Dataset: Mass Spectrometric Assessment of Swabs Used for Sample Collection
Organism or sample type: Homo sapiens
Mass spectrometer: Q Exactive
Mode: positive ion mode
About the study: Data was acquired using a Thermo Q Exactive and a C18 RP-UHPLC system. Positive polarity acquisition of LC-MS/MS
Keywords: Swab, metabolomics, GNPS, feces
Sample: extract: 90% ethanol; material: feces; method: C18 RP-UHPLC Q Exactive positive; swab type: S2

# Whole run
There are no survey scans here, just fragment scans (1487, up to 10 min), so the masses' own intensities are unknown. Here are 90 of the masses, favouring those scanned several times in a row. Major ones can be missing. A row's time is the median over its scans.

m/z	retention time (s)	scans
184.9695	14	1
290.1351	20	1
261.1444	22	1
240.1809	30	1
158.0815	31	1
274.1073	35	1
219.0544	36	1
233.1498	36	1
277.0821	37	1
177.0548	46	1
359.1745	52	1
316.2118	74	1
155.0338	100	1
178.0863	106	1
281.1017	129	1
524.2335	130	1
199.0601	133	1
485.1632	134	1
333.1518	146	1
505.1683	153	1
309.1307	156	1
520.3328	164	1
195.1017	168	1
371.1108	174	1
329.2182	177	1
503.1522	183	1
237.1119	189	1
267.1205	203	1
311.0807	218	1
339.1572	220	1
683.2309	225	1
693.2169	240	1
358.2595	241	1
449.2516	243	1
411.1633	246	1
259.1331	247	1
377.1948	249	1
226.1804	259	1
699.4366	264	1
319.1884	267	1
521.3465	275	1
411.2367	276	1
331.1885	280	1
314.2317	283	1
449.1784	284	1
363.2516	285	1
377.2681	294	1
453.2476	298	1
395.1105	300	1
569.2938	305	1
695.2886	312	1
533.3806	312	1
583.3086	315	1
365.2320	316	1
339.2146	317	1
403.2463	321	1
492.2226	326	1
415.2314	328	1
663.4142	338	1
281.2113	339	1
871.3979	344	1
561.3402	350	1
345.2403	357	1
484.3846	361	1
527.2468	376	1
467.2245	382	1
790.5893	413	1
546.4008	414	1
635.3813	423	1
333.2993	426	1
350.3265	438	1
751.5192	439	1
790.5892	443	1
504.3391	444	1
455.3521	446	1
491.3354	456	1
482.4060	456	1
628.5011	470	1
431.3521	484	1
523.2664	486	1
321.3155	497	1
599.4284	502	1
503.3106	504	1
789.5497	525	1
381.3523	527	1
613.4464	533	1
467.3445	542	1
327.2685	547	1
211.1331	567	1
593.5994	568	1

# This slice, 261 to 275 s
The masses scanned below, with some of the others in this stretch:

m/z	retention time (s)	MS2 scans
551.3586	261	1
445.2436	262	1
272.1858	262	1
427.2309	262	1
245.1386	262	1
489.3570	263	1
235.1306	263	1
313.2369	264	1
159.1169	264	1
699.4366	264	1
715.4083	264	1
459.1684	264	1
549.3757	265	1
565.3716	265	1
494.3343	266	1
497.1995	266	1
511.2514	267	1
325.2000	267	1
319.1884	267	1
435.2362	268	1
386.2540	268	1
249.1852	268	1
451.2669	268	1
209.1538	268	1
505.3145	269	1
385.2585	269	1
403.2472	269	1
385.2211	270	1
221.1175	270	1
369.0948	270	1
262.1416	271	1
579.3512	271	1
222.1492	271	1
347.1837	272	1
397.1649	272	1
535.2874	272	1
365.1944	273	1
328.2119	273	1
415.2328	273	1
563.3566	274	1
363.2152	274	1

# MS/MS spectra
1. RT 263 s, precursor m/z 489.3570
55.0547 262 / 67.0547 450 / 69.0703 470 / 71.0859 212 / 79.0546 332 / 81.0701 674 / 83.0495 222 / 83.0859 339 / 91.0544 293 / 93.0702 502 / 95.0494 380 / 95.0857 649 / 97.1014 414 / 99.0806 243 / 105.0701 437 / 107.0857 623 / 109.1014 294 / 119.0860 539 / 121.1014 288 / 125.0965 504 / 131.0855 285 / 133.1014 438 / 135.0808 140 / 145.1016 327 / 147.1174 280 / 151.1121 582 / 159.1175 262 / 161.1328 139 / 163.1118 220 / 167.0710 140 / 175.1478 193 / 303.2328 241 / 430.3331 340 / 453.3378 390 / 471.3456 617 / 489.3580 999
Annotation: Ion formula C30H49O5+; adduct and structure open. This scan alone may not settle the call.
Peak formulas, by exact mass: m/z 55.0547 C4H7+ | m/z 67.0547 C5H7+ | m/z 69.0703 C5H9+ | m/z 71.0859 C5H11+ | m/z 79.0546 C6H7+ | m/z 81.0701 C6H9+ | m/z 83.0495 C5H7O+ | m/z 83.0859 C6H11+ | m/z 91.0544 C7H7+ | m/z 93.0702 C7H9+ | m/z 95.0494 C6H7O+ | m/z 95.0857 C7H11+ | m/z 97.1014 C7H13+ | m/z 99.0806 C6H11O+ | m/z 105.0701 C8H9+ | m/z 107.0857 C8H11+ | m/z 109.1014 C8H13+ | m/z 119.0860 C9H11+ | m/z 121.1014 C9H13+ | m/z 125.0965 C8H13O+ | m/z 131.0855 C10H11+ | m/z 133.1014 C10H13+ | m/z 135.0808 C9H11O+ | m/z 145.1016 C11H13+ | m/z 147.1174 C11H15+ | m/z 151.1121 C10H15O+ | m/z 159.1175 C12H15+ | m/z 161.1328 C12H17+ | m/z 163.1118 C11H15O+ | m/z 167.0710 C9H11O3+ | m/z 175.1478 C13H19+ | m/z 303.2328 C20H31O2+ | m/z 453.3378 C30H45O3+ loss of 2 H2O | m/z 471.3456 C30H47O4+ loss of H2O | m/z 489.3580 precursor

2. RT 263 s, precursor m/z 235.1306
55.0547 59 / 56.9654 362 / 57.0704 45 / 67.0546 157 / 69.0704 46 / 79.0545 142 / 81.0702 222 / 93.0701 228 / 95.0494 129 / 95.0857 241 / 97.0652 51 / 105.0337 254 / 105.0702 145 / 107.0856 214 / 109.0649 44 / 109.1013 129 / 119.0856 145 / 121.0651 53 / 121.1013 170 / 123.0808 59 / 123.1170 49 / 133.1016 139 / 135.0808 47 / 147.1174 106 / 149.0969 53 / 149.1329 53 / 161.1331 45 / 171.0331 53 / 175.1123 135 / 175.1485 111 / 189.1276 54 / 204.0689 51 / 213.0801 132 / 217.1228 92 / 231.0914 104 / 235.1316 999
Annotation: Ion formula C12H20NaO3+; adduct and structure open. Another ion of the same compound would help confirm this.
Peak formulas, by exact mass: m/z 55.0547 C4H7+ | m/z 57.0704 C4H9+ | m/z 67.0546 C5H7+ | m/z 69.0704 C5H9+ | m/z 79.0545 C6H7+ | m/z 81.0702 C6H9+ | m/z 93.0701 C7H9+ | m/z 95.0494 C6H7O+ | m/z 95.0857 C7H11+ | m/z 97.0652 C6H9O+ | m/z 105.0337 C7H5O+ | m/z 105.0702 C8H9+ | m/z 107.0856 C8H11+ | m/z 109.0649 C7H9O+ | m/z 109.1013 C8H13+ | m/z 119.0856 C9H11+ | m/z 121.0651 C8H9O+ | m/z 121.1013 C9H13+ | m/z 123.0808 C8H11O+ | m/z 123.1170 C9H15+ | m/z 133.1016 C10H13+ | m/z 135.0808 C9H11O+ | m/z 147.1174 C11H15+ | m/z 149.0969 C10H13O+ | m/z 149.1329 C11H17+ loss of CH3NaO3 | m/z 161.1331 C12H17+ | m/z 175.1123 C12H15O+ | m/z 235.1316 precursor

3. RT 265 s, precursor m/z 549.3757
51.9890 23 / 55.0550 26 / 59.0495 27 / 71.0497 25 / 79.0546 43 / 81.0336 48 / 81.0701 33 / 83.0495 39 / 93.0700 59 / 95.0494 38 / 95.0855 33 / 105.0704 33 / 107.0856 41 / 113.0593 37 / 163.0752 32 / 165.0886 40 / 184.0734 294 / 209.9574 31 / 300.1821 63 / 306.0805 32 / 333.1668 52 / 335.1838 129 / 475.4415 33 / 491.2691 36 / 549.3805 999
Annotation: Low-mass fragments fit 107.0856 C8H11+, 105.0704 C8H9+, 95.0855 C7H11+, 95.0494 C6H7O+, 93.0700 C7H9+, 83.0495 C5H7O+, 81.0701 C6H9+, 81.0336 C5H5O+, 79.0546 C6H7+, 71.0497 C4H7O+, 59.0495 C3H7O+, 55.0550 C4H7+. Candidate ion formulas, none certain: C30H54NaO7+ 0.18. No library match.

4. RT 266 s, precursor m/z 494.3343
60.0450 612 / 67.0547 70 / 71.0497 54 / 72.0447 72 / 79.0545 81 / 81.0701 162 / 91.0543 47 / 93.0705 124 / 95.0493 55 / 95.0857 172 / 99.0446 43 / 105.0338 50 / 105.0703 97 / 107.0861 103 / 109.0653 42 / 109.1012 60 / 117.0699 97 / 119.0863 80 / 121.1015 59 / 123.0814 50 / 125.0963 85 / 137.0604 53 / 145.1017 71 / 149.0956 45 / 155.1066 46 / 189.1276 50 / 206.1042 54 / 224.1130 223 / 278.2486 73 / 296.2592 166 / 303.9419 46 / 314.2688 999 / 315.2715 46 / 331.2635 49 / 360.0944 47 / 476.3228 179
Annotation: Candidate ion formulas, none certain: C24H48NO9+ 0.57. Assuming C24H48NO9+: fragment formulas: 476.3228 C24H46NO8+, 331.2635 C22H35O2+, 314.2688 C18H36NO3+, 296.2592 C18H34NO2+, 224.1130 C8H18NO6+, 189.1276 C13H17O+, 155.1066 C9H15O2+, 149.0956 C10H13O+, 145.1017 C11H13+, 137.0604 C8H9O2+, 125.0963 C8H13O+, 123.0814 C8H11O+, 121.1015 C9H13+, 119.0863 C9H11+, 117.0699 C9H9+, 109.1012 C8H13+, 109.0653 C7H9O+, 107.0861 C8H11+, 105.0703 C8H9+, 105.0338 C7H5O+, 99.0446 C5H7O2+, 95.0857 C7H11+, 95.0493 C6H7O+, 93.0705 C7H9+, 91.0543 C7H7+, 81.0701 C6H9+, 79.0545 C6H7+, 72.0447 C3H6NO+, 71.0497 C4H7O+, 67.0547 C5H7+, 60.0450 C2H6NO+. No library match.

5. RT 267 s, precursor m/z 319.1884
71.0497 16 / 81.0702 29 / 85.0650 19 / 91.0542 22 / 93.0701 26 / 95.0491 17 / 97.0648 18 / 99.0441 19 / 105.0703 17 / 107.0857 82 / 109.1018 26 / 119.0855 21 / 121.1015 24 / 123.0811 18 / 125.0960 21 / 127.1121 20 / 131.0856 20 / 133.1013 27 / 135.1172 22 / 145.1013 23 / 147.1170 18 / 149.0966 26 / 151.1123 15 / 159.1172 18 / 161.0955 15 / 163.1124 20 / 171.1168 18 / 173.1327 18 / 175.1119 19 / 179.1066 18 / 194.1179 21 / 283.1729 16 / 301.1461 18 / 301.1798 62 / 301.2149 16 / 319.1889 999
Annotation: Low-mass fragments fit 171.1168 C13H15+, 163.1124 C11H15O+, 151.1123 C10H15O+, 149.0966 C10H13O+, 147.1170 C11H15+, 135.1172 C10H15+, 133.1013 C10H13+, 127.1121 C8H15O+, 123.0811 C8H11O+, 121.1015 C9H13+, 119.0855 C9H11+, 109.1018 C8H13+, 107.0857 C8H11+, 105.0703 C8H9+, 99.0441 C5H7O2+, 93.0701 C7H9+, 91.0542 C7H7+, 85.0650 C5H9O+, 81.0702 C6H9+, 71.0497 C4H7O+. Commonly read as 91.0542 (benzyl or tropylium), though other structures fit. No formula scored well. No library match.

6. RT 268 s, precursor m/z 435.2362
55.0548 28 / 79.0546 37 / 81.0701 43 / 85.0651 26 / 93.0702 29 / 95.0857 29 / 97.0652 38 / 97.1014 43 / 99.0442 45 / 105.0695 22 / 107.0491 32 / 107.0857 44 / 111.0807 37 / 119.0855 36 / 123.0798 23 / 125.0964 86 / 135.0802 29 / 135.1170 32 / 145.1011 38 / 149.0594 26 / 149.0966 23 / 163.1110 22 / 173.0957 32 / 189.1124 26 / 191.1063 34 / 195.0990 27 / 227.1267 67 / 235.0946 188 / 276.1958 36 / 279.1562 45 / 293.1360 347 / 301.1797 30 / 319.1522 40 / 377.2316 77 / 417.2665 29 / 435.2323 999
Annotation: Low-mass fragments fit 149.0966 C10H13O+, 145.1011 C11H13+, 135.1170 C10H15+, 125.0964 C8H13O+, 119.0855 C9H11+, 111.0807 C7H11O+, 107.0857 C8H11+, 105.0695 C8H9+, 99.0442 C5H7O2+, 97.1014 C7H13+, 97.0652 C6H9O+, 95.0857 C7H11+, 93.0702 C7H9+, 85.0651 C5H9O+, 81.0701 C6H9+, 79.0546 C6H7+, 55.0548 C4H7+. No formula scored well. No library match.

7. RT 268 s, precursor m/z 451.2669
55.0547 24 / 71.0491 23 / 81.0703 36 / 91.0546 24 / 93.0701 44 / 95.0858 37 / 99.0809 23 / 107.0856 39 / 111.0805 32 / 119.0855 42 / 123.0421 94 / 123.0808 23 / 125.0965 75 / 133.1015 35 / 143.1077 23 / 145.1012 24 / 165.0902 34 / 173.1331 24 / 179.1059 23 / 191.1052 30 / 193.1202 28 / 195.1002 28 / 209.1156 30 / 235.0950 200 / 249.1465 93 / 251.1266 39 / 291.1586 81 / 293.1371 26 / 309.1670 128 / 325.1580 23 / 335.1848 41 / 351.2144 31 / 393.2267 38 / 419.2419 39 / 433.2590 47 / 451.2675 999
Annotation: Best ion formula, uncertain: C23H40NaO7+.
Peak formulas, by exact mass: m/z 55.0547 C4H7+ | m/z 71.0491 C4H7O+ | m/z 81.0703 C6H9+ | m/z 91.0546 C7H7+ | m/z 93.0701 C7H9+ | m/z 95.0858 C7H11+ | m/z 99.0809 C6H11O+ | m/z 107.0856 C8H11+ | m/z 111.0805 C7H11O+ | m/z 119.0855 C9H11+ | m/z 123.0421 C5H8NaO2+ | m/z 123.0808 C8H11O+ | m/z 125.0965 C8H13O+ | m/z 133.1015 C10H13+ | m/z 143.1077 C8H15O2+ | m/z 145.1012 C11H13+ | m/z 173.1331 C13H17+ | m/z 191.1052 C10H16NaO2+ | m/z 193.1202 C10H18NaO2+ | m/z 195.1002 C9H16NaO3+ | m/z 209.1156 C10H18NaO3+ | m/z 235.0950 C11H16NaO4+ | m/z 249.1465 C13H22NaO3+ | m/z 251.1266 C12H20NaO4+ | m/z 293.1371 C14H22NaO5+ | m/z 309.1670 C15H26NaO5+ | m/z 335.1848 C17H28NaO5+ | m/z 351.2144 C18H32NaO5+ | m/z 419.2419 C22H36NaO6+ loss of CH4O | m/z 451.2675 precursor

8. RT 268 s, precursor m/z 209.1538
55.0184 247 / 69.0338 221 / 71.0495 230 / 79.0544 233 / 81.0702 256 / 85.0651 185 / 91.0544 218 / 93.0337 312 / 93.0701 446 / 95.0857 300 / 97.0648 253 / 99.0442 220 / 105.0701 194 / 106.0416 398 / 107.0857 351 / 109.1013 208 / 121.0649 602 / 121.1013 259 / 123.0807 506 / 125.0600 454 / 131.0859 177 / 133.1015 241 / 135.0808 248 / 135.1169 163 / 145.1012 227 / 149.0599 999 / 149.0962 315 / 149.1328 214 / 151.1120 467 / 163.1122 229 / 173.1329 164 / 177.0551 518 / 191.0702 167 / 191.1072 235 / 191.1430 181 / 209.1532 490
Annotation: C13H21O2+; most likely C13H20O2 as [M+H]+. No structure assigned.
Peak formulas, by exact mass: m/z 55.0184 C3H3O+ | m/z 69.0338 C4H5O+ | m/z 71.0495 C4H7O+ | m/z 79.0544 C6H7+ | m/z 81.0702 C6H9+ | m/z 85.0651 C5H9O+ | m/z 91.0544 C7H7+ | m/z 93.0337 C6H5O+ | m/z 93.0701 C7H9+ | m/z 95.0857 C7H11+ | m/z 97.0648 C6H9O+ | m/z 99.0442 C5H7O2+ | m/z 105.0701 C8H9+ | m/z 106.0416 C7H6O+• | m/z 107.0857 C8H11+ | m/z 109.1013 C8H13+ | m/z 121.0649 C8H9O+ loss of C5H12O | m/z 121.1013 C9H13+ loss of C4H8O2 | m/z 123.0807 C8H11O+ loss of C5H10O | m/z 125.0600 C7H9O2+ loss of C6H12 | m/z 131.0859 C10H11+ | m/z 133.1015 C10H13+ loss of C3H8O2 | m/z 135.0808 C9H11O+ loss of C4H10O | m/z 135.1169 C10H15+ loss of C3H6O2 | m/z 145.1012 C11H13+ | m/z 149.0962 C10H13O+ loss of C3H8O | m/z 149.1328 C11H17+ loss of C2H4O2 | m/z 151.1120 C10H15O+ loss of C3H6O | m/z 163.1122 C11H15O+ loss of C2H6O | m/z 173.1329 C13H17+ loss of 2 H2O | m/z 191.1430 C13H19O+ loss of H2O | m/z 209.1532 precursor

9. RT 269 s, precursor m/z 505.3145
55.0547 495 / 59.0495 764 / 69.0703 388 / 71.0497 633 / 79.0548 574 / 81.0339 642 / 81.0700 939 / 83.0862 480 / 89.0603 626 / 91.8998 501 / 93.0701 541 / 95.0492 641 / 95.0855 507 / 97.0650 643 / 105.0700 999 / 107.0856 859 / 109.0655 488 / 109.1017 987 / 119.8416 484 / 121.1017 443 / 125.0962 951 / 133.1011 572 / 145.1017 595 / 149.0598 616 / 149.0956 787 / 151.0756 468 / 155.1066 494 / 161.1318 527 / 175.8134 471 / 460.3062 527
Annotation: Best ion formula, uncertain: C27H46NaO7+. Another ion of the same compound would help confirm this.
Peak formulas, by exact mass: m/z 55.0547 C4H7+ | m/z 59.0495 C3H7O+ | m/z 69.0703 C5H9+ | m/z 71.0497 C4H7O+ | m/z 79.0548 C6H7+ | m/z 81.0339 C5H5O+ | m/z 81.0700 C6H9+ | m/z 83.0862 C6H11+ | m/z 93.0701 C7H9+ | m/z 95.0492 C6H7O+ | m/z 95.0855 C7H11+ | m/z 97.0650 C6H9O+ | m/z 105.0700 C8H9+ | m/z 107.0856 C8H11+ | m/z 109.0655 C7H9O+ | m/z 109.1017 C8H13+ | m/z 121.1017 C9H13+ | m/z 125.0962 C8H13O+ | m/z 133.1011 C10H13+ | m/z 145.1017 C11H13+ | m/z 149.0598 C9H9O2+ | m/z 149.0956 C10H13O+ | m/z 151.0756 C9H11O2+ | m/z 155.1066 C9H15O2+ | m/z 161.1318 C12H17+

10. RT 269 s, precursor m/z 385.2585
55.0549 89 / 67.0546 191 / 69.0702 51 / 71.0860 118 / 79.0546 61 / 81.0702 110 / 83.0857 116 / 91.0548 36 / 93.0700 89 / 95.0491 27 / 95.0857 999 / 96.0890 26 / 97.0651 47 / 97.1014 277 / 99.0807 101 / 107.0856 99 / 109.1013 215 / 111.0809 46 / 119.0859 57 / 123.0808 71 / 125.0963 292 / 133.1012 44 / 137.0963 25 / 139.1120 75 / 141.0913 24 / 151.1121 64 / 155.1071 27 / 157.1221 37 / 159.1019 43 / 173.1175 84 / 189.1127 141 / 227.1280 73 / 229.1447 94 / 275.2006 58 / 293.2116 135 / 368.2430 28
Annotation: Best ion formula, uncertain: C21H37O6+.
Peak formulas, by exact mass: m/z 55.0549 C4H7+ | m/z 67.0546 C5H7+ | m/z 69.0702 C5H9+ | m/z 71.0860 C5H11+ | m/z 79.0546 C6H7+ | m/z 81.0702 C6H9+ | m/z 83.0857 C6H11+ | m/z 93.0700 C7H9+ | m/z 95.0857 C7H11+ | m/z 97.0651 C6H9O+ | m/z 97.1014 C7H13+ | m/z 99.0807 C6H11O+ | m/z 107.0856 C8H11+ | m/z 109.1013 C8H13+ | m/z 111.0809 C7H11O+ | m/z 119.0859 C9H11+ | m/z 123.0808 C8H11O+ | m/z 125.0963 C8H13O+ | m/z 133.1012 C10H13+ | m/z 139.1120 C9H15O+ | m/z 151.1121 C10H15O+ | m/z 159.1019 C8H15O3+ | m/z 173.1175 C9H17O3+ | m/z 189.1127 C9H17O4+ | m/z 227.1280 C12H19O4+ | m/z 229.1447 C12H21O4+ | m/z 275.2006 C18H27O2+ | m/z 293.2116 C18H29O3+ loss of C3H8O3

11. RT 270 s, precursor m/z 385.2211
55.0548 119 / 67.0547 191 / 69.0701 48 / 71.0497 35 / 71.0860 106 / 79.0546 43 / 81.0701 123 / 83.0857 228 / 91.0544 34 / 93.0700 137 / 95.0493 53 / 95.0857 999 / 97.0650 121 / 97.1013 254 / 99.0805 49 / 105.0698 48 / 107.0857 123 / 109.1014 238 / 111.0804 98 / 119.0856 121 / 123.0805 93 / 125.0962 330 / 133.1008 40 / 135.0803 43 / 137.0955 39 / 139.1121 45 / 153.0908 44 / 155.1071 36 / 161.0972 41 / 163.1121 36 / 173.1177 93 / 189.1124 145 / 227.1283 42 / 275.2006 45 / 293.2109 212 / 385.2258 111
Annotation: Best ion formula, uncertain: C20H33O7+. This scan alone may not settle the call.
Peak formulas, by exact mass: m/z 55.0548 C4H7+ | m/z 67.0547 C5H7+ | m/z 69.0701 C5H9+ | m/z 71.0860 C5H11+ | m/z 79.0546 C6H7+ | m/z 81.0701 C6H9+ | m/z 83.0857 C6H11+ | m/z 93.0700 C7H9+ | m/z 95.0493 C6H7O+ | m/z 95.0857 C7H11+ | m/z 97.0650 C6H9O+ | m/z 97.1013 C7H13+ | m/z 99.0805 C6H11O+ | m/z 105.0698 C8H9+ | m/z 107.0857 C8H11+ | m/z 109.1014 C8H13+ | m/z 111.0804 C7H11O+ | m/z 119.0856 C9H11+ | m/z 123.0805 C8H11O+ | m/z 125.0962 C8H13O+ | m/z 133.1008 C10H13+ | m/z 135.0803 C9H11O+ | m/z 139.1121 C9H15O+ | m/z 153.0908 C9H13O2+ | m/z 161.0972 C11H13O+ | m/z 173.1177 C9H17O3+ | m/z 189.1124 C9H17O4+ | m/z 227.1283 C12H19O4+ | m/z 275.2006 C18H27O2+ | m/z 293.2109 C18H29O3+ loss of C2H4O4 | m/z 385.2258 precursor

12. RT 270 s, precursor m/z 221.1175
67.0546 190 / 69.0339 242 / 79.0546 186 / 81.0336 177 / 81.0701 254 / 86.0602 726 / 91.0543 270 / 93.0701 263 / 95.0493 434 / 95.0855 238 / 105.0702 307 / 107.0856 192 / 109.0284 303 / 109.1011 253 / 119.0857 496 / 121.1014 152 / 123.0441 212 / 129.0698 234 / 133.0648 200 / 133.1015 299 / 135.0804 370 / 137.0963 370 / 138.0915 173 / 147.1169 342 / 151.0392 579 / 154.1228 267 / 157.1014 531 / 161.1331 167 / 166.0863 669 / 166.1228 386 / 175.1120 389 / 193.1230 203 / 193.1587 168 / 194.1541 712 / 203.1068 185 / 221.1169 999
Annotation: Ion formula C13H17O3+; adduct and structure open.
Peak formulas, by exact mass: m/z 67.0546 C5H7+ | m/z 69.0339 C4H5O+ | m/z 79.0546 C6H7+ | m/z 81.0336 C5H5O+ | m/z 81.0701 C6H9+ | m/z 91.0543 C7H7+ | m/z 93.0701 C7H9+ | m/z 95.0493 C6H7O+ | m/z 95.0855 C7H11+ | m/z 105.0702 C8H9+ | m/z 107.0856 C8H11+ | m/z 109.0284 C6H5O2+ | m/z 109.1011 C8H13+ | m/z 119.0857 C9H11+ | m/z 121.1014 C9H13+ | m/z 123.0441 C7H7O2+ loss of C6H10O | m/z 129.0698 C10H9+ loss of C3H8O3 | m/z 133.0648 C9H9O+ loss of C4H8O2 | m/z 133.1015 C10H13+ loss of C3H4O3 | m/z 135.0804 C9H11O+ loss of C4H6O2 | m/z 137.0963 C9H13O+ loss of C4H4O2 | m/z 147.1169 C11H15+ loss of C2H2O3 | m/z 151.0392 C8H7O3+ loss of C5H10 | m/z 157.1014 C12H13+ loss of CH2O2 + H2O | m/z 175.1120 C12H15O+ loss of CH2O2 | m/z 193.1230 C12H17O2+ loss of CO | m/z 203.1068 C13H15O2+ loss of H2O | m/z 221.1169 precursor
Candidates for C13H18O4 [M+H-H2O]+, with the chance of each: 0.37 8-(5-formylfuran-2-yl)octanoic acid, O=Cc1ccc(CCCCCCCC(=O)O)o1 | 0.63 other

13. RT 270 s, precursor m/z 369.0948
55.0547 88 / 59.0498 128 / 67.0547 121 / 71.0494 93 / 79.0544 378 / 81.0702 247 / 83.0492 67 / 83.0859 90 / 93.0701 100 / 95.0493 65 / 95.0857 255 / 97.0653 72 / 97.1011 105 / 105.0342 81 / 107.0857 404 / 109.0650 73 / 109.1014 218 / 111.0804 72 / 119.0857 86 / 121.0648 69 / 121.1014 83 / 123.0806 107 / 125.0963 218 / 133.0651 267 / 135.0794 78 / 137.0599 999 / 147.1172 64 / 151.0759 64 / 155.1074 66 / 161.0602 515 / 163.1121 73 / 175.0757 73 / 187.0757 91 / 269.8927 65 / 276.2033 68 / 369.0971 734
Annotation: Candidate ion formulas, none certain: C13H22O10P+ 0.63; C18H18NaO7+ 0.15. Assuming C13H22O10P+: assigned ions: 187.0757 C12H11O2+, 175.0757 C11H11O2+, 163.1121 C11H15O+, 161.0602 C10H9O2+, 155.1074 C9H15O2+, 151.0759 C9H11O2+, 147.1172 C11H15+, 137.0599 C8H9O2+, 133.0651 C9H9O+, 125.0963 C8H13O+, 123.0806 C8H11O+, 121.1014 C9H13+, 121.0648 C8H9O+, 119.0857 C9H11+, 111.0804 C7H11O+, 109.1014 C8H13+, 109.0650 C7H9O+, 107.0857 C8H11+, 105.0342 C7H5O+, 97.1011 C7H13+, 97.0653 C6H9O+, 95.0857 C7H11+, 95.0493 C6H7O+, 93.0701 C7H9+, 83.0859 C6H11+, 83.0492 C5H7O+, 81.0702 C6H9+, 79.0544 C6H7+, 71.0494 C4H7O+, 67.0547 C5H7+, 59.0498 C3H7O+, 55.0547 C4H7+. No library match. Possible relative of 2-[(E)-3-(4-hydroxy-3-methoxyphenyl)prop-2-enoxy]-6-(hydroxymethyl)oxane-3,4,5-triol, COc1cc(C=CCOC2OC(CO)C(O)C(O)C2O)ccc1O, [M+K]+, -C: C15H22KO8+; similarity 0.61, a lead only.

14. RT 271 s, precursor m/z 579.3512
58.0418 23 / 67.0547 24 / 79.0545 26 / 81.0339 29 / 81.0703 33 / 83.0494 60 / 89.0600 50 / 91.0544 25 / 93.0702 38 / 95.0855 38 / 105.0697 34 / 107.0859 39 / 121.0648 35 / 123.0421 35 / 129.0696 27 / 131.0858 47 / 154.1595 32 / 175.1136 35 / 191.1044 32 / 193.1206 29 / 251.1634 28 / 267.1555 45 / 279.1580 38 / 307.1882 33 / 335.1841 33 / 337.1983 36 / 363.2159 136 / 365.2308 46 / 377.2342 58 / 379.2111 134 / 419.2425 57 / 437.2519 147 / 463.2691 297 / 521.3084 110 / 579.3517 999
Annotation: Best ion formula, uncertain: C30H52NaO9+.
Peak formulas, by exact mass: m/z 67.0547 C5H7+ | m/z 79.0545 C6H7+ | m/z 81.0339 C5H5O+ | m/z 81.0703 C6H9+ | m/z 83.0494 C5H7O+ | m/z 89.0600 C4H9O2+ | m/z 91.0544 C7H7+ | m/z 93.0702 C7H9+ | m/z 95.0855 C7H11+ | m/z 105.0697 C8H9+ | m/z 107.0859 C8H11+ | m/z 121.0648 C8H9O+ | m/z 123.0421 C5H8NaO2+ | m/z 129.0696 C10H9+ | m/z 131.0858 C10H11+ | m/z 191.1044 C10H16NaO2+ | m/z 193.1206 C10H18NaO2+ | m/z 251.1634 C15H23O3+ | m/z 279.1580 C14H24NaO4+ | m/z 307.1882 C16H28NaO4+ | m/z 335.1841 C17H28NaO5+ | m/z 337.1983 C17H30NaO5+ | m/z 365.2308 C19H34NaO5+ | m/z 377.2342 C22H33O5+ | m/z 419.2425 C22H36NaO6+ | m/z 437.2519 C22H38NaO7+ | m/z 463.2691 C24H40NaO7+ | m/z 521.3084 C27H46NaO8+ loss of C3H6O | m/z 579.3517 precursor

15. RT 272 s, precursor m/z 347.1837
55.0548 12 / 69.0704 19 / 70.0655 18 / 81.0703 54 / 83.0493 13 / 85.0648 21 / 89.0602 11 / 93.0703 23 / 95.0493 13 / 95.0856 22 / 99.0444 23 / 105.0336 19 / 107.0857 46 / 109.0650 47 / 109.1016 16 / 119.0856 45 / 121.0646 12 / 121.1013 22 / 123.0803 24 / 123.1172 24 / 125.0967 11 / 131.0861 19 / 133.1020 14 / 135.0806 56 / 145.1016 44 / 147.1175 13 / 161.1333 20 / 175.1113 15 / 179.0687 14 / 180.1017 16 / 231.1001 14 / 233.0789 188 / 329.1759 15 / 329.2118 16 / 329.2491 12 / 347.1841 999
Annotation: Best ion formula, uncertain: C18H28NaO5+. Another ion of the same compound would help confirm this.
Peak formulas, by exact mass: m/z 55.0548 C4H7+ | m/z 69.0704 C5H9+ | m/z 81.0703 C6H9+ | m/z 83.0493 C5H7O+ | m/z 85.0648 C5H9O+ | m/z 93.0703 C7H9+ | m/z 95.0493 C6H7O+ | m/z 95.0856 C7H11+ | m/z 99.0444 C5H7O2+ | m/z 105.0336 C7H5O+ | m/z 107.0857 C8H11+ | m/z 109.0650 C7H9O+ | m/z 109.1016 C8H13+ | m/z 119.0856 C9H11+ | m/z 121.0646 C8H9O+ | m/z 121.1013 C9H13+ | m/z 123.0803 C8H11O+ | m/z 123.1172 C9H15+ | m/z 125.0967 C8H13O+ | m/z 131.0861 C10H11+ | m/z 133.1020 C10H13+ | m/z 135.0806 C9H11O+ | m/z 145.1016 C11H13+ | m/z 147.1175 C11H15+ | m/z 161.1333 C12H17+ | m/z 175.1113 C12H15O+ | m/z 179.0687 C8H12NaO3+ | m/z 231.1001 C12H16NaO3+ | m/z 233.0789 C11H14NaO4+ | m/z 347.1841 precursor

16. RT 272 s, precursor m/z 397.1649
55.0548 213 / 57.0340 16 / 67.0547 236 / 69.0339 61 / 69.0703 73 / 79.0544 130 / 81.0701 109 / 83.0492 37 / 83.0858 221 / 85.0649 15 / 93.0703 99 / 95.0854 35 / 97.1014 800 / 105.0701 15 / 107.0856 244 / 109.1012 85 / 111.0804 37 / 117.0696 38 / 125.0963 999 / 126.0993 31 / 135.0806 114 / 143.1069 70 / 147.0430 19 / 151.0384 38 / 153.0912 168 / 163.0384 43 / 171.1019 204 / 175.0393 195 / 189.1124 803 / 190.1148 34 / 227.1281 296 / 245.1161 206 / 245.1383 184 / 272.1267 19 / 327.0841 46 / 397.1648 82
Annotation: Best ion formula, uncertain: C23H25O6+.
Peak formulas, by exact mass: m/z 55.0548 C4H7+ | m/z 67.0547 C5H7+ | m/z 69.0339 C4H5O+ | m/z 69.0703 C5H9+ | m/z 79.0544 C6H7+ | m/z 81.0701 C6H9+ | m/z 83.0858 C6H11+ | m/z 93.0703 C7H9+ | m/z 97.1014 C7H13+ | m/z 107.0856 C8H11+ | m/z 109.1012 C8H13+ | m/z 125.0963 C8H13O+ | m/z 135.0806 C9H11O+ | m/z 143.1069 C8H15O2+ | m/z 153.0912 C9H13O2+ | m/z 163.0384 C9H7O3+ | m/z 171.1019 C9H15O3+ | m/z 175.0393 C10H7O3+ | m/z 189.1124 C9H17O4+ | m/z 227.1281 C12H19O4+ | m/z 397.1648 precursor

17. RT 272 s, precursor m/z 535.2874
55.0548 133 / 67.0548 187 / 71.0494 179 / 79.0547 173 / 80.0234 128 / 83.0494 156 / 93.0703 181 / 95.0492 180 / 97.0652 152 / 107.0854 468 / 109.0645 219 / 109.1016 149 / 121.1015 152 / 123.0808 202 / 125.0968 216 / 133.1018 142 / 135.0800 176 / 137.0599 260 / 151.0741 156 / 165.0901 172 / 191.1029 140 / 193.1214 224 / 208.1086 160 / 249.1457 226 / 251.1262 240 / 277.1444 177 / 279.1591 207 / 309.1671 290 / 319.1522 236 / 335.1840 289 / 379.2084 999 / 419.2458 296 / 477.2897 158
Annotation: Low-mass fragments fit 133.1018 C10H13+, 125.0968 C8H13O+, 123.0808 C8H11O+, 121.1015 C9H13+, 109.1016 C8H13+, 107.0854 C8H11+, 97.0652 C6H9O+, 95.0492 C6H7O+, 93.0703 C7H9+, 83.0494 C5H7O+, 79.0547 C6H7+, 71.0494 C4H7O+, 67.0548 C5H7+, 55.0548 C4H7+. No formula scored well. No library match.

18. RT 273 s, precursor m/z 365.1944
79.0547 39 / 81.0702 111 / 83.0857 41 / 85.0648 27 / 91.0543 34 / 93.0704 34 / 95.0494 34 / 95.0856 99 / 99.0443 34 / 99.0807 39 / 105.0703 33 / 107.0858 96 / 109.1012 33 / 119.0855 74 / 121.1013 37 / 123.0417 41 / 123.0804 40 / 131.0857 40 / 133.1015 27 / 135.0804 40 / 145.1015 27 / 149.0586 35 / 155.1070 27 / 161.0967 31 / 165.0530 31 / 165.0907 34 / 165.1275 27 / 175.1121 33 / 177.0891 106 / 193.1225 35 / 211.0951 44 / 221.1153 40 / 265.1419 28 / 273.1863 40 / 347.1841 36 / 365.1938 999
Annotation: Best ion formula, uncertain: C18H30NaO6+. This scan alone may not settle the call.
Peak formulas, by exact mass: m/z 79.0547 C6H7+ | m/z 81.0702 C6H9+ | m/z 83.0857 C6H11+ | m/z 85.0648 C5H9O+ | m/z 91.0543 C7H7+ | m/z 93.0704 C7H9+ | m/z 95.0494 C6H7O+ | m/z 95.0856 C7H11+ | m/z 99.0443 C5H7O2+ | m/z 99.0807 C6H11O+ | m/z 105.0703 C8H9+ | m/z 107.0858 C8H11+ | m/z 109.1012 C8H13+ | m/z 119.0855 C9H11+ | m/z 121.1013 C9H13+ | m/z 123.0417 C5H8NaO2+ | m/z 123.0804 C8H11O+ | m/z 131.0857 C10H11+ | m/z 133.1015 C10H13+ | m/z 135.0804 C9H11O+ | m/z 145.1015 C11H13+ | m/z 155.1070 C9H15O2+ | m/z 161.0967 C11H13O+ | m/z 165.0530 C7H10NaO3+ | m/z 165.0907 C10H13O2+ | m/z 165.1275 C11H17O+ | m/z 175.1121 C12H15O+ | m/z 177.0891 C9H14NaO2+ | m/z 193.1225 C12H17O2+ | m/z 211.0951 C9H16NaO4+ | m/z 221.1153 C11H18NaO3+ | m/z 265.1419 C13H22NaO4+ | m/z 273.1863 C18H25O2+ | m/z 347.1841 C18H28NaO5+ loss of H2O | m/z 365.1938 precursor

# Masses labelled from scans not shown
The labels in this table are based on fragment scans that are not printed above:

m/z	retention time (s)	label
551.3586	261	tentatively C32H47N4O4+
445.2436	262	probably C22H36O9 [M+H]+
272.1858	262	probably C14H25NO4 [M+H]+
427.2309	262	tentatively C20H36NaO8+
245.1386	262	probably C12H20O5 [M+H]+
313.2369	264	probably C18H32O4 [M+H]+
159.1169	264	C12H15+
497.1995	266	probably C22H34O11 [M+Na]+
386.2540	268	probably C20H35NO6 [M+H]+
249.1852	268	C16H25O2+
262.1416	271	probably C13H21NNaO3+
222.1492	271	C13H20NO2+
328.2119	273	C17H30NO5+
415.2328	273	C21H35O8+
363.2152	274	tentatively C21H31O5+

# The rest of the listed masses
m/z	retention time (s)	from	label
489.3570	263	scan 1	probably C30H49O5+
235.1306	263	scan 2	probably C12H20NaO3+
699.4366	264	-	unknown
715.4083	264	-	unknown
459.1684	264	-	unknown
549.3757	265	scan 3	unknown
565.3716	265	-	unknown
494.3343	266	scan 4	unknown
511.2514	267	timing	probably [2M+Na]+ of the molecule that gives 245.1386 (C12H20O5)
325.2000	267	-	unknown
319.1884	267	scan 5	unknown
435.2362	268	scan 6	unknown
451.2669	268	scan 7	tentatively C23H40NaO7+
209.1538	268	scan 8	probably C13H20O2 [M+H]+
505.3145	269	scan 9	tentatively C27H46NaO7+
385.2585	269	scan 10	tentatively C21H37O6+
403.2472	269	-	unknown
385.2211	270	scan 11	tentatively C20H33O7+
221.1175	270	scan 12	C13H17O3+
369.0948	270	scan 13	unknown
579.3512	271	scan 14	tentatively C30H52NaO9+
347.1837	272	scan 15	tentatively C18H28NaO5+
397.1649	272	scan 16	tentatively C23H25O6+
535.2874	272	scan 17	unknown
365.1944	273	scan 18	tentatively C18H30NaO6+
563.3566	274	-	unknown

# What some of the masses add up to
- At 262 s, 2 masses probably come from one molecule, C12H20O5: 245.1386 [M+H]+ and 511.2514 [2M+Na]+.